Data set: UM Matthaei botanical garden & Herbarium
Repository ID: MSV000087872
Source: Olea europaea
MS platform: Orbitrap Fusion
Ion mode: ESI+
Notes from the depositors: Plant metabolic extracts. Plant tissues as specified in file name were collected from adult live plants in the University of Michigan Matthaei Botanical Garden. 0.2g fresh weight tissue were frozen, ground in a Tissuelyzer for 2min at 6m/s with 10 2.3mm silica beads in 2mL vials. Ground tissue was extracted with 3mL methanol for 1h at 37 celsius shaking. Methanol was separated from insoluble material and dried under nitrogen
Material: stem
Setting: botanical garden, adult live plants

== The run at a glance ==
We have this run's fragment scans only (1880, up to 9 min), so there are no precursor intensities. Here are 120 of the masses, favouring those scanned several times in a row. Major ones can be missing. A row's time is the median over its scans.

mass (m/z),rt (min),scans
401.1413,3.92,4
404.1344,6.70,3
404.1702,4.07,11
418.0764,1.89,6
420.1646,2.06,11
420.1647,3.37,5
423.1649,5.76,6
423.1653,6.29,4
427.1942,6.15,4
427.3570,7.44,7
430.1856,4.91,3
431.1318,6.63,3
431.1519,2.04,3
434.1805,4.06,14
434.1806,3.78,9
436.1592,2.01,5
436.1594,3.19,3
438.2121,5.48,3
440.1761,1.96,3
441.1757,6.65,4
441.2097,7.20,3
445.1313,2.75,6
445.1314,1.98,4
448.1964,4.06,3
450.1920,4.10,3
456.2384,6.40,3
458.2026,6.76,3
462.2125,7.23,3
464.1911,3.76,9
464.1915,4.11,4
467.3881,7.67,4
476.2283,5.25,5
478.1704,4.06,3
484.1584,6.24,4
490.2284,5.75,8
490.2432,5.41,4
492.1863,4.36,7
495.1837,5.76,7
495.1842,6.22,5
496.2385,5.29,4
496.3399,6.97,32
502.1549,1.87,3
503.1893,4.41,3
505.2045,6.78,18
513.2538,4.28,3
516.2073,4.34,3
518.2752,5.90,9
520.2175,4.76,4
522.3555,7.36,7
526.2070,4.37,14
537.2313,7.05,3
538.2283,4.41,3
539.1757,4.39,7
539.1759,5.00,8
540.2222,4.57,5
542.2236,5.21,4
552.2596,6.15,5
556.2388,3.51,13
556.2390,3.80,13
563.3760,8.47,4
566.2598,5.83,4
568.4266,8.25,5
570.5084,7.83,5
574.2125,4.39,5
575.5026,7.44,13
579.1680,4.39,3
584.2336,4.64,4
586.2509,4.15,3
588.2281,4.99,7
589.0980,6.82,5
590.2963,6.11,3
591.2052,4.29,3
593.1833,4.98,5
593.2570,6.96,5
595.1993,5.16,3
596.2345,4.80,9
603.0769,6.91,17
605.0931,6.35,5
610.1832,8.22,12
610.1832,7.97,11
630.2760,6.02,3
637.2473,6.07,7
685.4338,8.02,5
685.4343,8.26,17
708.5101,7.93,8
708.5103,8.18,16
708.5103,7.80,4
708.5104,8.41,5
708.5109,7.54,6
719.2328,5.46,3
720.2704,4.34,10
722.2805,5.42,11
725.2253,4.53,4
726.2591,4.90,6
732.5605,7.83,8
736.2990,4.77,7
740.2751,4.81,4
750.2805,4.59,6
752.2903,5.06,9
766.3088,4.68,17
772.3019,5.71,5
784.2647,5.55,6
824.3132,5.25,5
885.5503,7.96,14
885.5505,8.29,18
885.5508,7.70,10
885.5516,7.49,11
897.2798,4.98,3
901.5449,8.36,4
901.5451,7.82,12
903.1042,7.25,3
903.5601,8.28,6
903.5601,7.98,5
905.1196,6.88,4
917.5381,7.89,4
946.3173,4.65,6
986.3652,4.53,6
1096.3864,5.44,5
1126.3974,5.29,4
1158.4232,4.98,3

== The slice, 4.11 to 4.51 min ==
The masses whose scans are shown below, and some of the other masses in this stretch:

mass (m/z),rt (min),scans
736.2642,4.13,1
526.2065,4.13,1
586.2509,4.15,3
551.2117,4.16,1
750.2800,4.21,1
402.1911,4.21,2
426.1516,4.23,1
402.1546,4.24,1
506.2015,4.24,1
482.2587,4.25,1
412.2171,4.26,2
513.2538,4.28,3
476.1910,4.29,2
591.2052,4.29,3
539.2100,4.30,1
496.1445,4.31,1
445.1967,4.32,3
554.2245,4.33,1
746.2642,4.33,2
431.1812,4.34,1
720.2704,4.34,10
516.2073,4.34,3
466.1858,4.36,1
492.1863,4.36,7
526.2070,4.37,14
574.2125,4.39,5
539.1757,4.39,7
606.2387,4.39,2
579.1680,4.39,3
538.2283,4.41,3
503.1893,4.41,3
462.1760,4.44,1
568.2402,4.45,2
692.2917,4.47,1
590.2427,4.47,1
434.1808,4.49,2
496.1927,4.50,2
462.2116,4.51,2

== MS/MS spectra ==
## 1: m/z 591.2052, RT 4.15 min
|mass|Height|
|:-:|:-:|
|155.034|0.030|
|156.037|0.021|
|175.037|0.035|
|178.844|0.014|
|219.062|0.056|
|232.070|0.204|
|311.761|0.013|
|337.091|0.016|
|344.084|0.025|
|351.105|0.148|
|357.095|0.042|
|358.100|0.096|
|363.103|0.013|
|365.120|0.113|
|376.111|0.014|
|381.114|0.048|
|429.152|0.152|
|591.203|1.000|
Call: [M+Na]+ of C27H36O13; a weak lead is Citrusin B, COc1cc(C(O)C(CO)Oc2c(OC)cc(C=CCO)cc2OC)ccc1OC1OC(CO)C(O)C(O)C1O or something close to it. Likely class: Lignan glycosides.
Peak formulas, by exact mass: m/z 155.034 C7H7O4+; m/z 175.037 C8H8NaO3+; m/z 219.062 C10H12NaO4+; m/z 232.070 C11H13NaO4+•; m/z 337.091 C16H17O8+; m/z 351.105 C15H20NaO8+; m/z 357.095 C19H17O7+; m/z 363.103 C16H20NaO8+; m/z 365.120 C16H22NaO8+; m/z 381.114 C16H22NaO9+; m/z 429.152 C21H26NaO8+; m/z 591.203 C27H36NaO13+ precursor

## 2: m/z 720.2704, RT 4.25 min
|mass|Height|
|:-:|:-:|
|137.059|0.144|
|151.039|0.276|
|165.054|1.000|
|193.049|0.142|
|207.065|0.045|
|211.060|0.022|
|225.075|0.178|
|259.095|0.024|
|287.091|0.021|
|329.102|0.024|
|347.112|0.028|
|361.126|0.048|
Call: Level 3: C31H42O18 | [M+NH4]+ | Neonuezhenide or isomer | CC=C1C(OC2OC(CO)C(O)C(O)C2O)OC=C(C(=O)OC)C1CC(=O)OCC1OC(OCCc2ccc(O)c(O)c2)C(O)C(O)C1O. Class: Lipids and lipid-like molecules / Saccharolipids.
Peak formulas, by exact mass: m/z 151.039 C8H7O3+; m/z 165.054 C9H9O3+; m/z 193.049 C10H9O4+; m/z 207.065 C11H11O4+; m/z 211.060 C10H11O5+; m/z 225.075 C11H13O5+

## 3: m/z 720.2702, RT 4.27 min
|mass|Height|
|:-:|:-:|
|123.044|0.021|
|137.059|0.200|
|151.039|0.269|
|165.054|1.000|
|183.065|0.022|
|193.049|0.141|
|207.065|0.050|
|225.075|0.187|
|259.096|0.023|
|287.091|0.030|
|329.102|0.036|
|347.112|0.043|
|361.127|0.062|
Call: C31H46NO18+; most likely C31H42O18 as [M+NH4]+. No structure assigned. Likely class: Prenol lipids.
Peak formulas, by exact mass: m/z 137.059 C8H9O2+; m/z 151.039 C8H7O3+; m/z 165.054 C9H9O3+; m/z 193.049 C10H9O4+; m/z 207.065 C11H11O4+; m/z 225.075 C11H13O5+; m/z 347.112 C18H19O7+; m/z 361.127 C19H21O7+
Possible structures for C31H42O18 [M+NH4]+ (probability): CC=C1C(OC2OC(CO)C(O)C(O)C2O)OC=C(C(=O)OC)C1CC(=O)OCCc1ccc(O)c(OC2OC(CO)C(O)C(O)C2O)c1 15%; CC=C1C(OC2OC(CO)C(O)C(O)C2O)OC=C(C(=O)OC)C1CC(=O)OCCc1ccc(OC2OC(CO)C(O)C(O)C2O)c(O)c1 8%; Neonuezhenide, CC=C1C(OC2OC(CO)C(O)C(O)C2O)OC=C(C(=O)OC)C1CC(=O)OCC1OC(OCCc2ccc(O)c(O)c2)C(O)C(O)C1O 4%; none of these 73%

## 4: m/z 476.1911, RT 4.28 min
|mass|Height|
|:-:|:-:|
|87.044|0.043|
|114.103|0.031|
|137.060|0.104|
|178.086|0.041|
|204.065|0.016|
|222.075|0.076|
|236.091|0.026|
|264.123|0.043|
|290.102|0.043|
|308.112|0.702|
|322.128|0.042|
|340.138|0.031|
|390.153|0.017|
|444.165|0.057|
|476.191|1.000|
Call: Tentative composition C24H30NO9+. Another ion of the same compound would help confirm this.
Peak formulas, by exact mass: m/z 87.044 C4H7O2+; m/z 137.060 C8H9O2+; m/z 178.086 C10H12NO2+; m/z 222.075 C11H12NO4+; m/z 264.123 C14H18NO4+; m/z 290.102 C15H16NO5+; m/z 308.112 C15H18NO6+; m/z 322.128 C16H20NO6+; m/z 340.138 C16H22NO7+; m/z 444.165 C23H26NO8+; m/z 476.191 C24H30NO9+ precursor

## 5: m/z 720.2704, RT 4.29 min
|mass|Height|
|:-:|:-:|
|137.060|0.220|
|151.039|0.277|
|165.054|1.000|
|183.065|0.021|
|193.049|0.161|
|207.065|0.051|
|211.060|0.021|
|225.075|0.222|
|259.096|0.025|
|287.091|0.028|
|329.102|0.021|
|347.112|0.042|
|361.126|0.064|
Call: Formula C31H42O18, ion [M+NH4]+. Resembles Neonuezhenide (OC1C(COC(=O)CC2C(C(=O)OC)=COC(OC3OC(CO)C(O)C(O)C3O)C2=CC)OC(OCCc2ccc(O)c(O)c2)C(O)C1O) but not peak for peak; possibly an isomer. Compound class: Lipids and lipid-like molecules > Saccharolipids.
Peak formulas, by exact mass: m/z 137.060 C8H9O2+; m/z 151.039 C8H7O3+; m/z 165.054 C9H9O3+; m/z 193.049 C10H9O4+; m/z 207.065 C11H11O4+; m/z 211.060 C10H11O5+; m/z 225.075 C11H13O5+

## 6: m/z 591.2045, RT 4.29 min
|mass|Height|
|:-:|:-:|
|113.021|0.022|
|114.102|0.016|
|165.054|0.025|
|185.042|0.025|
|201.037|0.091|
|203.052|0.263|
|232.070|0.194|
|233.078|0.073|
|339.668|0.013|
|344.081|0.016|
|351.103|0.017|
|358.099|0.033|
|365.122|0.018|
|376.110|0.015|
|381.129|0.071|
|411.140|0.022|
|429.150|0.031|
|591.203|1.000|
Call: C27H36NaO13+; most likely C27H36O13 as [M+Na]+. No structure assigned.
Peak formulas, by exact mass: m/z 113.021 C3H6NaO3+; m/z 165.054 C9H9O3+; m/z 185.042 C6H10NaO5+; m/z 201.037 C6H10NaO6+; m/z 203.052 C6H12NaO6+; m/z 232.070 C11H13NaO4+•; m/z 233.078 C11H14NaO4+; m/z 351.103 C15H20NaO8+; m/z 365.122 C18H21O8+; m/z 381.129 C20H22NaO6+; m/z 411.140 C21H24NaO7+; m/z 429.150 C21H26NaO8+; m/z 591.203 C27H36NaO13+ precursor
Possible structures for C27H36O13 [M+Na]+ (probability): Guaiacylglycerol beta-sinapyl ether 7-O-glucoside, COc1cc(C(OC2OC(CO)C(O)C(O)C2O)C(CO)Oc2c(OC)cc(C=CCO)cc2OC)ccc1O 46%; COc1cc(C=CCO)ccc1OC(CO)C(OC1OC(CO)C(O)C(O)C1O)c1cc(OC)c(O)c(OC)c1 13%; Citrusin B, COc1cc(C(O)C(CO)Oc2c(OC)cc(C=CCO)cc2OC)ccc1OC1OC(CO)C(O)C(O)C1O 6%; none of these 35%

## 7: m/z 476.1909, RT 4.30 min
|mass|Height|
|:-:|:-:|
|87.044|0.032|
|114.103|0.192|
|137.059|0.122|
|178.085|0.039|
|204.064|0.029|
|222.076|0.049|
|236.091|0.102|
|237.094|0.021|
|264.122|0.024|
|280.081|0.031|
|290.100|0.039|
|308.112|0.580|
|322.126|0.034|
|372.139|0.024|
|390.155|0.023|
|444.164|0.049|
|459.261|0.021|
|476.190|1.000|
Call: Tentative composition C24H30NO9+. Another ion of the same compound would help confirm this.
Peak formulas, by exact mass: m/z 87.044 C4H7O2+; m/z 137.059 C8H9O2+; m/z 178.085 C10H12NO2+; m/z 204.064 C11H10NO3+; m/z 222.076 C11H12NO4+; m/z 236.091 C12H14NO4+; m/z 264.122 C14H18NO4+; m/z 280.081 C13H14NO6+; m/z 308.112 C15H18NO6+; m/z 390.155 C20H24NO7+; m/z 444.164 C23H26NO8+; m/z 476.190 C24H30NO9+ precursor

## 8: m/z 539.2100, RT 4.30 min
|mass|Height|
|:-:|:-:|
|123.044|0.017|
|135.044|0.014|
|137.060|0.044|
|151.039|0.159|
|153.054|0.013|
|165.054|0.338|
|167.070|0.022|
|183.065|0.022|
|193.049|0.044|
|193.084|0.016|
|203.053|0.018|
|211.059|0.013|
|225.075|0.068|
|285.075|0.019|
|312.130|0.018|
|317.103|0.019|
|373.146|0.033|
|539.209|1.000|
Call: C24H36NaO12+; most likely C24H36O12 as [M+Na]+. No structure assigned. A better scan would help confirm this.
Peak formulas, by exact mass: m/z 123.044 C7H7O2+; m/z 135.044 C8H7O2+; m/z 137.060 C8H9O2+; m/z 151.039 C8H7O3+; m/z 165.054 C9H9O3+; m/z 167.070 C9H11O3+; m/z 183.065 C9H11O4+; m/z 193.049 C10H9O4+; m/z 193.084 C9H14NaO3+; m/z 203.053 C6H12NaO6+; m/z 225.075 C11H13O5+; m/z 285.075 C16H13O5+; m/z 373.146 C15H26NaO9+; m/z 539.209 C24H36NaO12+ precursor

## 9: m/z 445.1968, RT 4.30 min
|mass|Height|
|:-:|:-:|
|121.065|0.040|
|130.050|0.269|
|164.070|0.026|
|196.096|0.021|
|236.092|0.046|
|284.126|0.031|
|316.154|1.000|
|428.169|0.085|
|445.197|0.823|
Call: Composition C23H29N2O7+; not identified further. Likely class: Carboxylic acids and derivatives.
Peak formulas, by exact mass: m/z 121.065 C8H9O+; m/z 130.050 C5H8NO3+; m/z 236.092 C12H14NO4+; m/z 316.154 C18H22NO4+; m/z 428.169 C23H26NO7+; m/z 445.197 C23H29N2O7+ precursor

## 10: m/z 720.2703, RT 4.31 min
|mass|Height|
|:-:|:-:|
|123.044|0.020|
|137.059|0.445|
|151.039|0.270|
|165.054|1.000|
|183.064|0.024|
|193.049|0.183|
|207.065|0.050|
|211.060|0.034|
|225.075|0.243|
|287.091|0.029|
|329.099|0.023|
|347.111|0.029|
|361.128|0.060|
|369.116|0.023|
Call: C31H42O18, [M+NH4]+: Neonuezhenide or an isomer (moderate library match). CC=C1C(OC2OC(CO)C(O)C(O)C2O)OC=C(C(=O)OC)C1CC(=O)OCC1OC(OCCc2ccc(O)c(O)c2)C(O)C(O)C1O. Belongs to Saccharolipids.
Peak formulas, by exact mass: m/z 123.044 C7H7O2+; m/z 137.059 C8H9O2+; m/z 151.039 C8H7O3+; m/z 165.054 C9H9O3+; m/z 193.049 C10H9O4+; m/z 207.065 C11H11O4+; m/z 211.060 C10H11O5+; m/z 225.075 C11H13O5+; m/z 369.116 C17H21O9+

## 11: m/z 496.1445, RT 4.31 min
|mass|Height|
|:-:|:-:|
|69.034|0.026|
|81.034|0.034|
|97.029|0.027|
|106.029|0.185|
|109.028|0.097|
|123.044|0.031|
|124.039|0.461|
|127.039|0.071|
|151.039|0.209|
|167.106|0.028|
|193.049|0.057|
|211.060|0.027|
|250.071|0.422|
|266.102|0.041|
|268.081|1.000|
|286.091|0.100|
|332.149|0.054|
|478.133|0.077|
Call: Composition C22H26NO12+; not identified further. Likely class: Prenol lipids.
Peak formulas, by exact mass: m/z 106.029 C6H4NO+; m/z 109.028 C6H5O2+; m/z 124.039 C6H6NO2+; m/z 127.039 C6H7O3+; m/z 151.039 C8H7O3+; m/z 193.049 C10H9O4+; m/z 250.071 C12H12NO5+; m/z 266.102 C13H16NO5+; m/z 268.081 C12H14NO6+; m/z 286.091 C12H16NO7+; m/z 332.149 C18H22NO5+; m/z 478.133 C22H24NO11+

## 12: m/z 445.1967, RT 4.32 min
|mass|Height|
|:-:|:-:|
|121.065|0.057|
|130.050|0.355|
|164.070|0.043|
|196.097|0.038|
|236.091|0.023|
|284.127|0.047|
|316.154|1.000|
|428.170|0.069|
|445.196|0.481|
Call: Composition C23H29N2O7+; not identified further. Likely class: Carboxylic acids and derivatives.
Peak formulas, by exact mass: m/z 121.065 C8H9O+; m/z 130.050 C5H8NO3+; m/z 164.070 C9H10NO2+; m/z 284.127 C17H18NO3+; m/z 316.154 C18H22NO4+; m/z 428.170 C23H26NO7+; m/z 445.196 C23H29N2O7+ precursor

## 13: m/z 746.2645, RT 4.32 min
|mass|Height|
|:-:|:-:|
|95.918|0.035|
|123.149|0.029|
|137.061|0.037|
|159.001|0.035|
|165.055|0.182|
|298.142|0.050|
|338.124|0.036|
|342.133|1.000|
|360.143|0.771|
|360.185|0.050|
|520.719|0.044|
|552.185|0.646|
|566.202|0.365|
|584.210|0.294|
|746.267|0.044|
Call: Tentative composition C36H44NO16+.
Peak formulas, by exact mass: m/z 165.055 C9H9O3+; m/z 298.142 C18H20NO3+; m/z 342.133 C19H20NO5+; m/z 360.143 C19H22NO6+; m/z 360.185 C13H30NO10+; m/z 552.185 C29H30NO10+; m/z 566.202 C30H32NO10+; m/z 584.210 C30H34NO11+; m/z 746.267 C36H44NO16+ precursor

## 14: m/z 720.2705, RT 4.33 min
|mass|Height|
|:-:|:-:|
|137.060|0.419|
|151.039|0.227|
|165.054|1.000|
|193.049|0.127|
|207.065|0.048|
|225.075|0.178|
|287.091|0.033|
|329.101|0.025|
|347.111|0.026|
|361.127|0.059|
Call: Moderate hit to Neonuezhenide, CC=C1C(OC2OC(CO)C(O)C(O)C2O)OC=C(C(=O)OC)C1CC(=O)OCC1OC(OCCc2ccc(O)c(O)c2)C(O)C(O)C1O; C31H42O18 as [M+NH4]+. The formula is firmer than the structure. Belongs to Lipids and lipid-like molecules > Saccharolipids.
Peak formulas, by exact mass: m/z 137.060 C8H9O2+; m/z 151.039 C8H7O3+; m/z 165.054 C9H9O3+; m/z 193.049 C10H9O4+; m/z 207.065 C11H11O4+; m/z 225.075 C11H13O5+

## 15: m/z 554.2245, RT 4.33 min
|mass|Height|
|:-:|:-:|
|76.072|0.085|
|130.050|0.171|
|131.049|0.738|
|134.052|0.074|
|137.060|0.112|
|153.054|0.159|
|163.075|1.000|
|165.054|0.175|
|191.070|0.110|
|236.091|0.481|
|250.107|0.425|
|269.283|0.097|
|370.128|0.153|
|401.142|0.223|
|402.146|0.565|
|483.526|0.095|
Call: Small ions: 137.060 C8H9O2+, 130.050 C5H8NO3+. No confident formula. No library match.

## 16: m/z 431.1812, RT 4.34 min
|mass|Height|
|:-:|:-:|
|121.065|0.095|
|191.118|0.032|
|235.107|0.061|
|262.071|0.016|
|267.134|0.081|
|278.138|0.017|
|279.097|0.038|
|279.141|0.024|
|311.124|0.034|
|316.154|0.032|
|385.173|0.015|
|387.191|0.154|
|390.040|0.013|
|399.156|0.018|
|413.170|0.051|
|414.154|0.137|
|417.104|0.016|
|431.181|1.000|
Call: C22H27N2O7+; most likely C22H26N2O7 as [M+H]+. No structure assigned.
Peak formulas, by exact mass: m/z 121.065 C8H9O+; m/z 191.118 C11H15N2O+; m/z 235.107 C12H15N2O3+; m/z 262.071 C13H12NO5+; m/z 267.134 C13H19N2O4+; m/z 278.138 C15H20NO4+; m/z 279.097 C13H15N2O5+; m/z 311.124 C14H19N2O6+; m/z 316.154 C18H22NO4+; m/z 387.191 C21H27N2O5+; m/z 399.156 C21H23N2O6+; m/z 413.170 C22H25N2O6+; m/z 414.154 C22H24NO7+; m/z 431.181 C22H27N2O7+ precursor

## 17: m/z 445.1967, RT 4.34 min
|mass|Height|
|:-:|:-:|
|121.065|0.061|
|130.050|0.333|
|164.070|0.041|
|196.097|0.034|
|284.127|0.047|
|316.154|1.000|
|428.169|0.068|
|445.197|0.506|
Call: Composition C23H29N2O7+; not identified further. Likely class: Carboxylic acids and derivatives.
Peak formulas, by exact mass: m/z 121.065 C8H9O+; m/z 130.050 C5H8NO3+; m/z 164.070 C9H10NO2+; m/z 284.127 C17H18NO3+; m/z 316.154 C18H22NO4+; m/z 428.169 C23H26NO7+; m/z 445.197 C23H29N2O7+ precursor

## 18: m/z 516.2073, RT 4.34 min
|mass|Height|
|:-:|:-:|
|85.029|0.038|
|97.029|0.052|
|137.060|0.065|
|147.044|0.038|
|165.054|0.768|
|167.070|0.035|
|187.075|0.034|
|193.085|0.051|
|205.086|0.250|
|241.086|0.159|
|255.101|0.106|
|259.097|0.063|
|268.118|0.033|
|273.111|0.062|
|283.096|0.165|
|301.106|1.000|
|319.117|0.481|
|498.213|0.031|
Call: C23H34NO12+; most likely C23H30O12 as [M+NH4]+. No structure assigned.
Peak formulas, by exact mass: m/z 97.029 C5H5O2+; m/z 137.060 C8H9O2+; m/z 165.054 C9H9O3+; m/z 193.085 C11H13O3+; m/z 205.086 C12H13O3+; m/z 241.086 C15H13O3+; m/z 255.101 C16H15O3+; m/z 259.097 C15H15O4+; m/z 273.111 C16H17O4+; m/z 283.096 C17H15O4+; m/z 319.117 C17H19O6+

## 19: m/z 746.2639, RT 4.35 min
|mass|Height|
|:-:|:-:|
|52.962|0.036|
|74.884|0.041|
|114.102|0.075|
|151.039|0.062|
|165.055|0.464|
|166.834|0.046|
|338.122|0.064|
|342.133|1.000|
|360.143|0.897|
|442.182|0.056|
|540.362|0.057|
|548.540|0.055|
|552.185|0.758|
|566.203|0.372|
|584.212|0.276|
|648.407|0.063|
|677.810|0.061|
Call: Tentative composition C36H44NO16+.
Peak formulas, by exact mass: m/z 151.039 C8H7O3+; m/z 165.055 C9H9O3+; m/z 338.122 C16H20NO7+; m/z 342.133 C19H20NO5+; m/z 360.143 C19H22NO6+; m/z 552.185 C29H30NO10+; m/z 566.203 C30H32NO10+; m/z 584.212 C30H34NO11+

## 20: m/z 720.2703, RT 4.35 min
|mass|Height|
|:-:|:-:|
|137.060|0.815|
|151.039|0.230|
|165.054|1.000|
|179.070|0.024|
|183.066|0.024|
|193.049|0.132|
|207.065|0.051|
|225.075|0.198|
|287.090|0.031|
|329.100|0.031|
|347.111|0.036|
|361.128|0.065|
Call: C31H46NO18+; most likely C31H42O18 as [M+NH4]+. No structure assigned. Likely class: Prenol lipids.
Peak formulas, by exact mass: m/z 137.060 C8H9O2+; m/z 151.039 C8H7O3+; m/z 165.054 C9H9O3+; m/z 193.049 C10H9O4+; m/z 207.065 C11H11O4+; m/z 225.075 C11H13O5+; m/z 361.128 C19H21O7+
Possible structures for C31H42O18 [M+NH4]+ (probability): CC=C1C(OC2OC(CO)C(O)C(O)C2O)OC=C(C(=O)OC)C1CC(=O)OCCc1ccc(O)c(OC2OC(CO)C(O)C(O)C2O)c1 15%; CC=C1C(OC2OC(CO)C(O)C(O)C2O)OC=C(C(=O)OC)C1CC(=O)OCCc1ccc(OC2OC(CO)C(O)C(O)C2O)c(O)c1 8%; Neonuezhenide, CC=C1C(OC2OC(CO)C(O)C(O)C2O)OC=C(C(=O)OC)C1CC(=O)OCC1OC(OCCc2ccc(O)c(O)c2)C(O)C(O)C1O 4%; none of these 73%

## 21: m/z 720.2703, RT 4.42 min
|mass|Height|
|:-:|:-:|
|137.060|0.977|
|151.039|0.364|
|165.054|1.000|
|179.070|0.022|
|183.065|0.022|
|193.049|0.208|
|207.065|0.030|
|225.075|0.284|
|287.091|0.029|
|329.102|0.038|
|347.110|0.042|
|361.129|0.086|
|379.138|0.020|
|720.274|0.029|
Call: C31H46NO18+; most likely C31H42O18 as [M+NH4]+. No structure assigned. Likely class: Prenol lipids.
Peak formulas, by exact mass: m/z 137.060 C8H9O2+; m/z 151.039 C8H7O3+; m/z 165.054 C9H9O3+; m/z 193.049 C10H9O4+; m/z 225.075 C11H13O5+; m/z 361.129 C19H21O7+; m/z 720.274 C31H46NO18+ precursor
Possible structures for C31H42O18 [M+NH4]+ (probability): CC=C1C(OC2OC(CO)C(O)C(O)C2O)OC=C(C(=O)OC)C1CC(=O)OCCc1ccc(O)c(OC2OC(CO)C(O)C(O)C2O)c1 15%; CC=C1C(OC2OC(CO)C(O)C(O)C2O)OC=C(C(=O)OC)C1CC(=O)OCCc1ccc(OC2OC(CO)C(O)C(O)C2O)c(O)c1 8%; Neonuezhenide, CC=C1C(OC2OC(CO)C(O)C(O)C2O)OC=C(C(=O)OC)C1CC(=O)OCC1OC(OCCc2ccc(O)c(O)c2)C(O)C(O)C1O 4%; none of these 73%

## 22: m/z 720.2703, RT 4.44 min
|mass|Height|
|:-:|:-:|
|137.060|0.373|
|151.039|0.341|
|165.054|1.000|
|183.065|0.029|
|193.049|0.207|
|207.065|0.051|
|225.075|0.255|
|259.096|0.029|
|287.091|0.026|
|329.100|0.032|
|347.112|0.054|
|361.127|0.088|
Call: C31H46NO18+; most likely C31H42O18 as [M+NH4]+. No structure assigned. Likely class: Prenol lipids.
Peak formulas, by exact mass: m/z 137.060 C8H9O2+; m/z 151.039 C8H7O3+; m/z 165.054 C9H9O3+; m/z 193.049 C10H9O4+; m/z 207.065 C11H11O4+; m/z 225.075 C11H13O5+; m/z 347.112 C18H19O7+; m/z 361.127 C19H21O7+
Possible structures for C31H42O18 [M+NH4]+ (probability): CC=C1C(OC2OC(CO)C(O)C(O)C2O)OC=C(C(=O)OC)C1CC(=O)OCCc1ccc(O)c(OC2OC(CO)C(O)C(O)C2O)c1 15%; CC=C1C(OC2OC(CO)C(O)C(O)C2O)OC=C(C(=O)OC)C1CC(=O)OCCc1ccc(OC2OC(CO)C(O)C(O)C2O)c(O)c1 8%; Neonuezhenide, CC=C1C(OC2OC(CO)C(O)C(O)C2O)OC=C(C(=O)OC)C1CC(=O)OCC1OC(OCCc2ccc(O)c(O)c2)C(O)C(O)C1O 4%; none of these 73%

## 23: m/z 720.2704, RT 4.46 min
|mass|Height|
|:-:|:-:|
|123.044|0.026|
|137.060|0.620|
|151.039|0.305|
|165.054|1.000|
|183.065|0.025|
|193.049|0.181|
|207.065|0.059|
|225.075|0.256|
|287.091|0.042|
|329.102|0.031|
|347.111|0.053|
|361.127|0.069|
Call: C31H46NO18+; most likely C31H42O18 as [M+NH4]+. No structure assigned. Likely class: Prenol lipids.
Peak formulas, by exact mass: m/z 137.060 C8H9O2+; m/z 151.039 C8H7O3+; m/z 165.054 C9H9O3+; m/z 193.049 C10H9O4+; m/z 207.065 C11H11O4+; m/z 225.075 C11H13O5+; m/z 287.091 C16H15O5+; m/z 347.111 C18H19O7+; m/z 361.127 C19H21O7+
Possible structures for C31H42O18 [M+NH4]+ (probability): CC=C1C(OC2OC(CO)C(O)C(O)C2O)OC=C(C(=O)OC)C1CC(=O)OCCc1ccc(O)c(OC2OC(CO)C(O)C(O)C2O)c1 15%; CC=C1C(OC2OC(CO)C(O)C(O)C2O)OC=C(C(=O)OC)C1CC(=O)OCCc1ccc(OC2OC(CO)C(O)C(O)C2O)c(O)c1 8%; Neonuezhenide, CC=C1C(OC2OC(CO)C(O)C(O)C2O)OC=C(C(=O)OC)C1CC(=O)OCC1OC(OCCc2ccc(O)c(O)c2)C(O)C(O)C1O 4%; none of these 73%

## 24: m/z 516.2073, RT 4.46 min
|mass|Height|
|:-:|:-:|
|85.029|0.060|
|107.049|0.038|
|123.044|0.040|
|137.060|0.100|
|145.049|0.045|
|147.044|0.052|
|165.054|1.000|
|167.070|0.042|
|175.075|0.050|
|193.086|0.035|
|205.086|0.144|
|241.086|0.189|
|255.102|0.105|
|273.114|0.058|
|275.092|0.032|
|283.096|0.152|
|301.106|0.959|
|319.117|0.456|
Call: C23H34NO12+; most likely C23H30O12 as [M+NH4]+. No structure assigned.
Peak formulas, by exact mass: m/z 85.029 C4H5O2+; m/z 123.044 C7H7O2+; m/z 137.060 C8H9O2+; m/z 145.049 C6H9O4+; m/z 147.044 C9H7O2+; m/z 165.054 C9H9O3+; m/z 167.070 C9H11O3+; m/z 175.075 C11H11O2+; m/z 205.086 C12H13O3+; m/z 241.086 C15H13O3+; m/z 255.102 C16H15O3+; m/z 283.096 C17H15O4+; m/z 319.117 C17H19O6+

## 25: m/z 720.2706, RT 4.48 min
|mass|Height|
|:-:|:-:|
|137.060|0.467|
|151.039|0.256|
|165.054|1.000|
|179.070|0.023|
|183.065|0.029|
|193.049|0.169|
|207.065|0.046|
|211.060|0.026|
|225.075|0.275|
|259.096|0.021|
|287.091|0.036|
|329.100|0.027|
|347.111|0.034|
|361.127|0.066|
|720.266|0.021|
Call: Level 3: C31H42O18 | [M+NH4]+ | Neonuezhenide or isomer | CC=C1C(OC2OC(CO)C(O)C(O)C2O)OC=C(C(=O)OC)C1CC(=O)OCC1OC(OCCc2ccc(O)c(O)c2)C(O)C(O)C1O. (Lipids and lipid-like molecules / Saccharolipids).
Peak formulas, by exact mass: m/z 137.060 C8H9O2+; m/z 151.039 C8H7O3+; m/z 165.054 C9H9O3+; m/z 193.049 C10H9O4+; m/z 207.065 C11H11O4+; m/z 211.060 C10H11O5+; m/z 225.075 C11H13O5+; m/z 720.266 C31H46NO18+ precursor

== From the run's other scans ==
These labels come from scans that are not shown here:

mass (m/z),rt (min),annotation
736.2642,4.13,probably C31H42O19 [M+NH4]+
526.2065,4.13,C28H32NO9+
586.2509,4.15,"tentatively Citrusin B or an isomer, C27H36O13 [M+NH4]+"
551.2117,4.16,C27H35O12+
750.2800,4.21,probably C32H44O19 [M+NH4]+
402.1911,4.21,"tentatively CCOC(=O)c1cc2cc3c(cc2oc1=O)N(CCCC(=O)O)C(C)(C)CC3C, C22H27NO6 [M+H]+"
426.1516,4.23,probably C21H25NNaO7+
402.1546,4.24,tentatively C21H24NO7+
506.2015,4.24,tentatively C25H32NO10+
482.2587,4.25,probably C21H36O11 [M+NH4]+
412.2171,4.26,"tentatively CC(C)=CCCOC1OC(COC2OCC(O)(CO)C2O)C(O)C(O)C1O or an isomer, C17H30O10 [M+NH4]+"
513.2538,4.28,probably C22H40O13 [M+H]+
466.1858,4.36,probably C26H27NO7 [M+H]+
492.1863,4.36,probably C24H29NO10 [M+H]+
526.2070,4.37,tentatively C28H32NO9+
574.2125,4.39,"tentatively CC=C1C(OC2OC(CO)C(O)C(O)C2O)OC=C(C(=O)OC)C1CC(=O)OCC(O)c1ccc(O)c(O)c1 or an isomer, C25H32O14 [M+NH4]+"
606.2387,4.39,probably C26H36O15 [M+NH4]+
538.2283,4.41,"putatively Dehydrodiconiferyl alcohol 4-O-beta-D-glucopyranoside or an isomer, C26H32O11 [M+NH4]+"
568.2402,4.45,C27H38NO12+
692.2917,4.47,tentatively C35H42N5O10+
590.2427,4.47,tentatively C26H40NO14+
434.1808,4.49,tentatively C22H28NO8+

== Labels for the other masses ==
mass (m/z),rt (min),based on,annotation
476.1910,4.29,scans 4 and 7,tentatively C24H30NO9+
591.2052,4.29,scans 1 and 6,"tentatively Citrusin B or an isomer, C27H36O13 [M+Na]+"
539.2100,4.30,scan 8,probably C24H36O12 [M+Na]+
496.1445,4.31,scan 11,C22H26NO12+
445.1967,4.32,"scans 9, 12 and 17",C23H29N2O7+
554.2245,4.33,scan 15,unknown
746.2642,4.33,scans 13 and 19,tentatively C36H44NO16+
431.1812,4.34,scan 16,probably C22H26N2O7 [M+H]+
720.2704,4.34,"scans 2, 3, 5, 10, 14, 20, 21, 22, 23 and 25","tentatively Neonuezhenide or an isomer, C31H42O18 [M+NH4]+"
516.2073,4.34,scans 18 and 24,probably C23H30O12 [M+NH4]+
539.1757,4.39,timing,probably [M+H-H2O]+ of the molecule that gives 574.2125 (C25H32O14)
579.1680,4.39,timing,probably [M+Na]+ of the molecule that gives 574.2125 (C25H32O14)
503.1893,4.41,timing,probably [M+H-H2O]+ of the molecule that gives 538.2283 (C26H32O11)
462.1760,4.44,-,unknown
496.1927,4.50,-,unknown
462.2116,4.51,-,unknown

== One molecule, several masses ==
- At 4.39 min, 3 masses probably come from one molecule, tentatively CC=C1C(OC2OC(CO)C(O)C(O)C2O)OC=C(C(=O)OC)C1CC(=O)OCC(O)c1ccc(O)c(O)c1 or an isomer (C25H32O14): 574.2125 [M+NH4]+, 579.1680 [M+Na]+ and 539.1757 [M+H-H2O]+.
- At 4.41 min, 2 masses probably come from one molecule, putatively Dehydrodiconiferyl alcohol 4-O-beta-D-glucopyranoside or an isomer (C26H32O11): 538.2283 [M+NH4]+ and 503.1893 [M+H-H2O]+.